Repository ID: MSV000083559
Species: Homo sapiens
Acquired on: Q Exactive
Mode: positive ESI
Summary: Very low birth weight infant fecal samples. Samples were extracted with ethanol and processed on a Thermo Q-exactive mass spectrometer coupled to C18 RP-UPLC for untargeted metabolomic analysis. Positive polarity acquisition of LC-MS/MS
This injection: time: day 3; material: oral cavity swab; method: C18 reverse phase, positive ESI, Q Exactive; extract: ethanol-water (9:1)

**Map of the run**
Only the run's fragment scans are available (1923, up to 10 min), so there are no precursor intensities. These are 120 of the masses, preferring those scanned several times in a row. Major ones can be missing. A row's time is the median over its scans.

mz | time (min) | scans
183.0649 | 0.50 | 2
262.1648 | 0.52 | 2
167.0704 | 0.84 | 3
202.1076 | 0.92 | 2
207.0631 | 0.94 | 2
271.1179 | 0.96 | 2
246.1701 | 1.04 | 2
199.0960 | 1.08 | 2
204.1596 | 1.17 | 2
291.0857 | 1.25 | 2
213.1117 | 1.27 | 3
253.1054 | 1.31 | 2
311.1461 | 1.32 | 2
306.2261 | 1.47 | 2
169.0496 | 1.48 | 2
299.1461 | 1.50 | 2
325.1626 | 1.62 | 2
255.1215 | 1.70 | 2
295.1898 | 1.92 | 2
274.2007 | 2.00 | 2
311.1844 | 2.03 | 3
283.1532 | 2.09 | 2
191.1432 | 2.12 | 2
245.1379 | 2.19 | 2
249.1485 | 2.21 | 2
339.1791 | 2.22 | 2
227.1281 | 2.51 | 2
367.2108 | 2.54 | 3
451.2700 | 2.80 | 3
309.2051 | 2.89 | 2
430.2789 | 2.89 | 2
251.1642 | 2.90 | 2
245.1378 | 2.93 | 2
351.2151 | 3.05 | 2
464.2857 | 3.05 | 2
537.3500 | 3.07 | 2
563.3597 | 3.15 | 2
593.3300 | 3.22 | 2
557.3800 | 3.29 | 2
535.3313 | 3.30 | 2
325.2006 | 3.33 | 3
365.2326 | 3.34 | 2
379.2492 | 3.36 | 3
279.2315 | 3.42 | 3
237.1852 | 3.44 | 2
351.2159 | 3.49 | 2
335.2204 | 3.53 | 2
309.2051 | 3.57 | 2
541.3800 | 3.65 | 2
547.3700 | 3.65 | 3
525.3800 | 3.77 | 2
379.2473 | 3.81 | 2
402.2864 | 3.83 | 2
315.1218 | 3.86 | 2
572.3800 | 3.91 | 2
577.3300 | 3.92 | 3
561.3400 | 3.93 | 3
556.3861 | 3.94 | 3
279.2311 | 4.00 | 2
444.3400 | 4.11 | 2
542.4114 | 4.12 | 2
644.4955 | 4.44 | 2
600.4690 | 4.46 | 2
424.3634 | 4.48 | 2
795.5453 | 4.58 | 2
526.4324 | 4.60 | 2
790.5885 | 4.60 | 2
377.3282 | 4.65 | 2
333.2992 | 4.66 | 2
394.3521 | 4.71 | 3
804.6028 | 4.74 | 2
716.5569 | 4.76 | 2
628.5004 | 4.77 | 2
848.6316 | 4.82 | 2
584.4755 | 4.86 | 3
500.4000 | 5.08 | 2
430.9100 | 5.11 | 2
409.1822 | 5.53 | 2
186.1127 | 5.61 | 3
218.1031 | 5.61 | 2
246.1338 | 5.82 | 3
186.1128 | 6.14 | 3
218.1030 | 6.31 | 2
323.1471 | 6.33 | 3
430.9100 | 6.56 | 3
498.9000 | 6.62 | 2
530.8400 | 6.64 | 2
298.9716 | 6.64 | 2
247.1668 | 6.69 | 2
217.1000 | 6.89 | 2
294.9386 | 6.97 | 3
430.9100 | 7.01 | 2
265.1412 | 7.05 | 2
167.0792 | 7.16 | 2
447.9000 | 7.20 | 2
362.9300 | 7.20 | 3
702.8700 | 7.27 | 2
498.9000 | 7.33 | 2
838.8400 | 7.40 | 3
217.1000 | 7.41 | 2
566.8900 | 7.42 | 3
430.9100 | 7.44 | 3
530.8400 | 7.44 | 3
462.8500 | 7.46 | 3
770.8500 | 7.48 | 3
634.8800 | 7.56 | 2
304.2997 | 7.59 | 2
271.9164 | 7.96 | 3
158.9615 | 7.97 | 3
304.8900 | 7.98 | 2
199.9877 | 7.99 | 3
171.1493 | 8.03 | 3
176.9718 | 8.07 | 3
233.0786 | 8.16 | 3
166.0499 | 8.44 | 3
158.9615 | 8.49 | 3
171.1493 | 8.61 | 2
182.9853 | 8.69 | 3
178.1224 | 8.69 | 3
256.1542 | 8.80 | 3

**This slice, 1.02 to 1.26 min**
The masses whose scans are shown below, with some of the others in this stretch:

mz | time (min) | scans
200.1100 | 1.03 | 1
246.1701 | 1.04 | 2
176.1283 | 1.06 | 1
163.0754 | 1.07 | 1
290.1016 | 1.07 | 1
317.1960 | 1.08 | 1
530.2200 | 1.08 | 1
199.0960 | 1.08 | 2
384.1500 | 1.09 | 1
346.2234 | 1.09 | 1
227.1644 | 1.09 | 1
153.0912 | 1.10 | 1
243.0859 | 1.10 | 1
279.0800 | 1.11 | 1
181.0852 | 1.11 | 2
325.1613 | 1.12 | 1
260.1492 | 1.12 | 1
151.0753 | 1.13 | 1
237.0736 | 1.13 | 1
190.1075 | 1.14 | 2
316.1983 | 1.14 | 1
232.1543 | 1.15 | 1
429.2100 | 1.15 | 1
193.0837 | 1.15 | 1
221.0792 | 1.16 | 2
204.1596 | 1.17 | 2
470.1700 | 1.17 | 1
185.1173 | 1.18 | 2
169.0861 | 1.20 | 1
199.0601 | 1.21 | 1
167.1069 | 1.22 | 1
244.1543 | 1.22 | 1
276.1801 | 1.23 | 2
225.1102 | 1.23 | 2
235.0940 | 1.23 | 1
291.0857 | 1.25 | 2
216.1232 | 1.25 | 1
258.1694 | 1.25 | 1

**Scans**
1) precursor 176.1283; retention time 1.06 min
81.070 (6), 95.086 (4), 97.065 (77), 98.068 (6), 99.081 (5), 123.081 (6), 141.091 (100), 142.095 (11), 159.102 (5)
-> Ion C8H18NO3+, likely [M+NH4]+ of C8H14O3; structure open.
Peak formulas, by exact mass:
  81.070 C6H9+
  97.065 C6H9O+
  99.081 C6H11O+
  141.091 C8H13O2+
  159.102 C8H15O3+

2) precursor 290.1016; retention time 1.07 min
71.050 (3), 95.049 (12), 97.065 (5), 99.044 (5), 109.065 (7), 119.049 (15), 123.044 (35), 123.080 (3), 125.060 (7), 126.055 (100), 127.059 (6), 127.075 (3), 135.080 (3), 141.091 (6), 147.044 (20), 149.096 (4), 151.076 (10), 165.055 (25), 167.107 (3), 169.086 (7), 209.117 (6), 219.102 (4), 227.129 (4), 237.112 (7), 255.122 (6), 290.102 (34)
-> Ion C15H16NO5+, likely [M+H]+ of C15H15NO5; structure open.
Peak formulas, by exact mass:
  95.049 C6H7O+
  97.065 C6H9O+
  99.044 C5H7O2+
  109.065 C7H9O+
  119.049 C8H7O+
  123.044 C7H7O2+
  125.060 C7H9O2+
  126.055 C6H8NO2+
  147.044 C9H7O2+
  151.076 C9H11O2+
  165.055 C9H9O3+
  169.086 C9H13O3+
  290.102 C15H16NO5+ precursor

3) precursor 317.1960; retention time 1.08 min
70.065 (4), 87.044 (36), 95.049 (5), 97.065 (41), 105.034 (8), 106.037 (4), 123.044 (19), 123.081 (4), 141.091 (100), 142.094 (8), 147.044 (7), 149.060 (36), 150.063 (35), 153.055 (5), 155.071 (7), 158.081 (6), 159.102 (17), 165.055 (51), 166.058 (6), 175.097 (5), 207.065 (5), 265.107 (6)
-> Comes out with scan 1, and the two masses fit one molecule, C8H14O3, as [M+NH4]+ there and [2M+H]+ here. That would make the ion C16H29O6+.
Peak formulas, by exact mass:
  87.044 C4H7O2+
  95.049 C6H7O+
  97.065 C6H9O+
  105.034 C7H5O+
  123.044 C7H7O2+
  141.091 C8H13O2+
  147.044 C9H7O2+
  149.060 C9H9O2+
  153.055 C8H9O3+
  155.071 C8H11O3+
  159.102 C8H15O3+
  165.055 C9H9O3+
  175.097 C8H15O4+

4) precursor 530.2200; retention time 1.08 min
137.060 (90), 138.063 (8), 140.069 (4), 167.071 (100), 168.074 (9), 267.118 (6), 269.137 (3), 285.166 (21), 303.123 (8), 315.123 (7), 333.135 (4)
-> Ion C24H36NO12+, likely [M+NH4]+ of C24H32O12; structure open.
Peak formulas, by exact mass:
  137.060 C8H9O2+
  167.071 C9H11O3+
  267.118 C21H15+
  303.123 C17H19O5+

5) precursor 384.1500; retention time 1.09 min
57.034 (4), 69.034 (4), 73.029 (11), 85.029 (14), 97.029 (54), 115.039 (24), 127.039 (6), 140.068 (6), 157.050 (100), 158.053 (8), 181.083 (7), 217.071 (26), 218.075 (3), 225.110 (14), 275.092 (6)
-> Ion C14H26NO11+, likely [M+NH4]+ of C14H22O11; structure open.
Peak formulas, by exact mass:
  57.034 C3H5O+
  73.029 C3H5O2+
  85.029 C4H5O2+
  97.029 C5H5O2+
  115.039 C5H7O3+
  127.039 C6H7O3+
  157.050 C7H9O4+
  217.071 C9H13O6+

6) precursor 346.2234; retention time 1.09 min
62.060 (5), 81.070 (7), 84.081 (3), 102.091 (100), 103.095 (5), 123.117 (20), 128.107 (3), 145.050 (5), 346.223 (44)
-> Ion C17H32NO6+, likely [M+H]+ of C17H31NO6; structure open.
Structure candidates for C17H31NO6 [M+H]+, most likely first:
  16% CC1(C)CC(OC(=O)CCC(=O)OCCO)CC(C)(C)N1CCO (in silico)
  5% CC1(C)CC(OCCOC(=O)CCC(=O)O)CC(C)(C)N1CCO (in silico)
  79% none of these
Peak formulas, by exact mass:
  62.060 C2H8NO+
  81.070 C6H9+
  102.091 C5H12NO+
  123.117 C9H15+
  145.050 C6H9O4+
  346.223 C17H32NO6+ precursor

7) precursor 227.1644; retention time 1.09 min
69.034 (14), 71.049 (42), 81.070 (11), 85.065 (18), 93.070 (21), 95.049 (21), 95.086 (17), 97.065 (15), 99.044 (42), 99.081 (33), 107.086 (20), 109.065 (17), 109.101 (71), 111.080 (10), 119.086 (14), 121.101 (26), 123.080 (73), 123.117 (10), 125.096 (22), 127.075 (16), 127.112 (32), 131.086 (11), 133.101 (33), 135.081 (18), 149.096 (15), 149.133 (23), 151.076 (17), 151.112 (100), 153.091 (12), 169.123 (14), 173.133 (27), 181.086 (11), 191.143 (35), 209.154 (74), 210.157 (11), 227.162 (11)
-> Ion C13H23O3+, likely [M+H]+ of C13H22O3; structure open.
Structure candidates for C13H22O3 [M+H]+, most likely first:
  10% 6,6-dimethyl-2,5,10-undecanetrione, CC(=O)CCCC(C)(C)C(=O)CCC(C)=O
  90% none of these
Peak formulas, by exact mass:
  69.034 C4H5O+
  71.049 C4H7O+
  81.070 C6H9+
  85.065 C5H9O+
  93.070 C7H9+
  95.049 C6H7O+
  95.086 C7H11+
  97.065 C6H9O+
  99.044 C5H7O2+
  99.081 C6H11O+
  107.086 C8H11+
  109.065 C7H9O+
  109.101 C8H13+
  111.080 C7H11O+
  119.086 C9H11+
  123.117 C9H15+
  127.075 C7H11O2+
  127.112 C8H15O+
  131.086 C10H11+
  133.101 C10H13+
  149.133 C11H17+
  151.112 C10H15O+
  153.091 C9H13O2+
  169.123 C10H17O2+
  173.133 C13H17+
  191.143 C13H19O+
  209.154 C13H21O2+
  227.162 C13H23O3+ precursor

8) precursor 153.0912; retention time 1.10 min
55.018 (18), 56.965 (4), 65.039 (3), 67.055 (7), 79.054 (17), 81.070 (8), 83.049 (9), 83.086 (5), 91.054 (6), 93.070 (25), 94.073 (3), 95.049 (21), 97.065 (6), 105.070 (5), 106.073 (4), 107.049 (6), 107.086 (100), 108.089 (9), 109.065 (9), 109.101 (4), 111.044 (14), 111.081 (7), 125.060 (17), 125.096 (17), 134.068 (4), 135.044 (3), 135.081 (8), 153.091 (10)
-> The ion is C9H13O2+.
Peak formulas, by exact mass:
  55.018 C3H3O+
  67.055 C5H7+
  79.054 C6H7+
  81.070 C6H9+
  83.049 C5H7O+
  83.086 C6H11+
  91.054 C7H7+
  93.070 C7H9+
  95.049 C6H7O+
  97.065 C6H9O+
  105.070 C8H9+
  107.049 C7H7O+
  107.086 C8H11+
  109.065 C7H9O+
  111.044 C6H7O2+
  111.081 C7H11O+
  125.060 C7H9O2+
  153.091 C9H13O2+ precursor

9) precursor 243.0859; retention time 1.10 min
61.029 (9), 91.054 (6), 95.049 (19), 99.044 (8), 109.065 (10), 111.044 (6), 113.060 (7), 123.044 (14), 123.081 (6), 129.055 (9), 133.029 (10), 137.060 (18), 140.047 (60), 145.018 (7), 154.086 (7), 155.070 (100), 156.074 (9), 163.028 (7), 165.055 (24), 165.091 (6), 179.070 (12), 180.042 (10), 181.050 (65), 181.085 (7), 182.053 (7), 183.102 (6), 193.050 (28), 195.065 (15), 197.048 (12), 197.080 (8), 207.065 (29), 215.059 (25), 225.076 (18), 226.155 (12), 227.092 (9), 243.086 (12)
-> Ion C11H15O6+, likely [M+H]+ of C11H14O6; structure open.
Structure candidates for C11H14O6 [M+H]+, most likely first:
  48% 2,3-dihydroxy-1-(4-hydroxy-3,5-dimethoxyphenyl)propan-1-one, COc1cc(C(=O)C(O)CO)cc(OC)c1O
  4% methyl 2-hydroxy-2-(4-hydroxy-3,5-dimethoxyphenyl)acetate, COC(=O)C(O)c1cc(OC)c(O)c(OC)c1
  48% none of these
Peak formulas, by exact mass:
  61.029 C2H5O2+
  91.054 C7H7+
  95.049 C6H7O+
  99.044 C5H7O2+
  109.065 C7H9O+
  111.044 C6H7O2+
  113.060 C6H9O2+
  123.044 C7H7O2+
  129.055 C6H9O3+
  133.029 C8H5O2+
  137.060 C8H9O2+
  140.047 C7H8O3+•
  155.070 C8H11O3+
  165.055 C9H9O3+
  165.091 C10H13O2+
  179.070 C10H11O3+
  180.042 C9H8O4+•
  181.050 C9H9O4+
  193.050 C10H9O4+
  195.065 C10H11O4+
  197.080 C10H13O4+
  207.065 C11H11O4+
  225.076 C11H13O5+
  243.086 C11H15O6+ precursor

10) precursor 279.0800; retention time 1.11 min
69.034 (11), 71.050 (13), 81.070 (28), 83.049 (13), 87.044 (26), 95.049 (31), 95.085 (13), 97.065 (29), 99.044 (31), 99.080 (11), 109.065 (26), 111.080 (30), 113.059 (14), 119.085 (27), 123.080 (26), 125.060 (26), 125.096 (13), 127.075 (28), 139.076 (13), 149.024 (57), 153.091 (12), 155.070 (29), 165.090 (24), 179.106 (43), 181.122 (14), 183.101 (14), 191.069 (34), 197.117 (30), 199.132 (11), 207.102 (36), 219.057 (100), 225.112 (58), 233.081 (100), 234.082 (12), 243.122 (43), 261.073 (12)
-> Fragments with one fitting formula: 119.085 C9H11+, 111.080 C7H11O+, 99.080 C6H11O+, 97.065 C6H9O+, 95.085 C7H11+, 95.049 C6H7O+, 87.044 C4H7O2+, 83.049 C5H7O+, 81.070 C6H9+, 71.050 C4H7O+, 69.034 C4H5O+. No formula scored well. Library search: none.

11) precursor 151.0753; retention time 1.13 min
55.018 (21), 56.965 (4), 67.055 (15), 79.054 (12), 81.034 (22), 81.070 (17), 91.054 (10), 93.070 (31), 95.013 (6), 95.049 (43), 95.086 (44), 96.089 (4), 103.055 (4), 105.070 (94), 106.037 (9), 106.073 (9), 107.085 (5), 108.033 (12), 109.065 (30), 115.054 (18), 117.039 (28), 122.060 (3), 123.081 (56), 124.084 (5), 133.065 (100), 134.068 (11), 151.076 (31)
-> The ion is C9H11O2+.
Peak formulas, by exact mass:
  55.018 C3H3O+
  67.055 C5H7+
  79.054 C6H7+
  81.034 C5H5O+
  81.070 C6H9+
  91.054 C7H7+
  93.070 C7H9+
  95.013 C5H3O2+
  95.049 C6H7O+
  95.086 C7H11+
  103.055 C8H7+
  105.070 C8H9+
  107.085 C8H11+
  109.065 C7H9O+
  115.054 C9H7+
  133.065 C9H9O+
  151.076 C9H11O2+ precursor

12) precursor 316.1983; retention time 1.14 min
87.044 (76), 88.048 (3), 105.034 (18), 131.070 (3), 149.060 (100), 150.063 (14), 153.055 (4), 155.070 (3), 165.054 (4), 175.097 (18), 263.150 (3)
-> Fragments with one fitting formula: 87.044 C4H7O2+. No formula scored well. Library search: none.

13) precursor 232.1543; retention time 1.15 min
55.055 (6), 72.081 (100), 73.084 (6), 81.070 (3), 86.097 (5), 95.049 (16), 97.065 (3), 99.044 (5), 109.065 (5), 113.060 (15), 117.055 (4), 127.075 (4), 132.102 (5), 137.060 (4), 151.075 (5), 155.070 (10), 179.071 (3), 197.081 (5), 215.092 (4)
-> The ion is C11H22NO4+.
Peak formulas, by exact mass:
  55.055 C4H7+
  72.081 C4H10N+
  86.097 C5H12N+
  95.049 C6H7O+
  99.044 C5H7O2+
  109.065 C7H9O+
  113.060 C6H9O2+
  117.055 C5H9O3+
  127.075 C7H11O2+
  132.102 C6H14NO2+
  151.075 C9H11O2+
  155.070 C8H11O3+

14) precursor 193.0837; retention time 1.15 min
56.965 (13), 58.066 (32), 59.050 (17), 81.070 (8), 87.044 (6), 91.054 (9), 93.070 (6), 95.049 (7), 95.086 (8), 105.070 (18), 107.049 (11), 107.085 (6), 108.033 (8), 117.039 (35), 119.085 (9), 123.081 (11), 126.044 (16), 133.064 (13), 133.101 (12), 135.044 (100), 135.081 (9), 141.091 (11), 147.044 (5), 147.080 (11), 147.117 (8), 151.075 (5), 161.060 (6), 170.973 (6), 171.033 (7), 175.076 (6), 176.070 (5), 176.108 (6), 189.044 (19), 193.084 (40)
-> Best ion formula, uncertain: C9H14NaO3+.

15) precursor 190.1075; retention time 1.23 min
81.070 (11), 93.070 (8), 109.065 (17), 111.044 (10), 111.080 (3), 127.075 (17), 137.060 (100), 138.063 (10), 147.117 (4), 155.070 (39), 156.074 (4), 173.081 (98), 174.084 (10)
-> The ion is C8H16NO4+.
Peak formulas, by exact mass:
  81.070 C6H9+
  93.070 C7H9+
  109.065 C7H9O+
  111.044 C6H7O2+
  127.075 C7H11O2+
  137.060 C8H9O2+
  155.070 C8H11O3+
  173.081 C8H13O4+

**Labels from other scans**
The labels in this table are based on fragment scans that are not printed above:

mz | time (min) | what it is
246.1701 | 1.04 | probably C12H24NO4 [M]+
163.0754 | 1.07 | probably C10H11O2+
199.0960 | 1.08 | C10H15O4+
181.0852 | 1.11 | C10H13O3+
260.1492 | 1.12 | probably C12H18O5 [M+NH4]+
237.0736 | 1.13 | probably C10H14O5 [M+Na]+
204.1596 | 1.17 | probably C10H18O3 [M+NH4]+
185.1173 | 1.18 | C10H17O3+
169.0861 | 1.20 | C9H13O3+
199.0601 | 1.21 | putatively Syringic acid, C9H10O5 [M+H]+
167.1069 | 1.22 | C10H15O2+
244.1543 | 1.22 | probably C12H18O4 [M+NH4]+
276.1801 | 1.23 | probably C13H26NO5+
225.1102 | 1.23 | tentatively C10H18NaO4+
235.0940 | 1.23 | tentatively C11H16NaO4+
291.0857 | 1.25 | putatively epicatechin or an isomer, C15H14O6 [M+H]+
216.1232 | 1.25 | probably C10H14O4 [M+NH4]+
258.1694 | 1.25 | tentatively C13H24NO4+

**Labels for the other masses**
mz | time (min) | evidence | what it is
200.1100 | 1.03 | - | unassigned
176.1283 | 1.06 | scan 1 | probably C8H14O3 [M+NH4]+
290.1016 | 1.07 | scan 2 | probably C15H15NO5 [M+H]+
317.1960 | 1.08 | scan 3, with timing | probably [2M+H]+ of the molecule that gives 176.1283 (C8H14O3)
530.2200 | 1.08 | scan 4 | probably C24H32O12 [M+NH4]+
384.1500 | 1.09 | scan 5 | probably C14H22O11 [M+NH4]+
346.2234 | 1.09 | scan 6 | probably C17H31NO6 [M+H]+
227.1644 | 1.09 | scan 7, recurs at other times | probably C13H22O3 [M+H]+ (perhaps background, or a peak's tail)
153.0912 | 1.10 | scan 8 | C9H13O2+
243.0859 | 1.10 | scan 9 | probably C11H14O6 [M+H]+
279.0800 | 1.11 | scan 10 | unassigned
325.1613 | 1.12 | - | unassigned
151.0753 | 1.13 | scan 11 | C9H11O2+
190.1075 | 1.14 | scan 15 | C8H16NO4+
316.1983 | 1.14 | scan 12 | unassigned
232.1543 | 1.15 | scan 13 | C11H22NO4+
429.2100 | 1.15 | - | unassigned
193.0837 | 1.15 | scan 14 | tentatively C9H14NaO3+
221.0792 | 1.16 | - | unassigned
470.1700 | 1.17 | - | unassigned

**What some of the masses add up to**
- At 1.06 min, 2 masses probably come from one molecule, C8H14O3: 176.1283 [M+NH4]+ and 317.1960 [2M+H]+.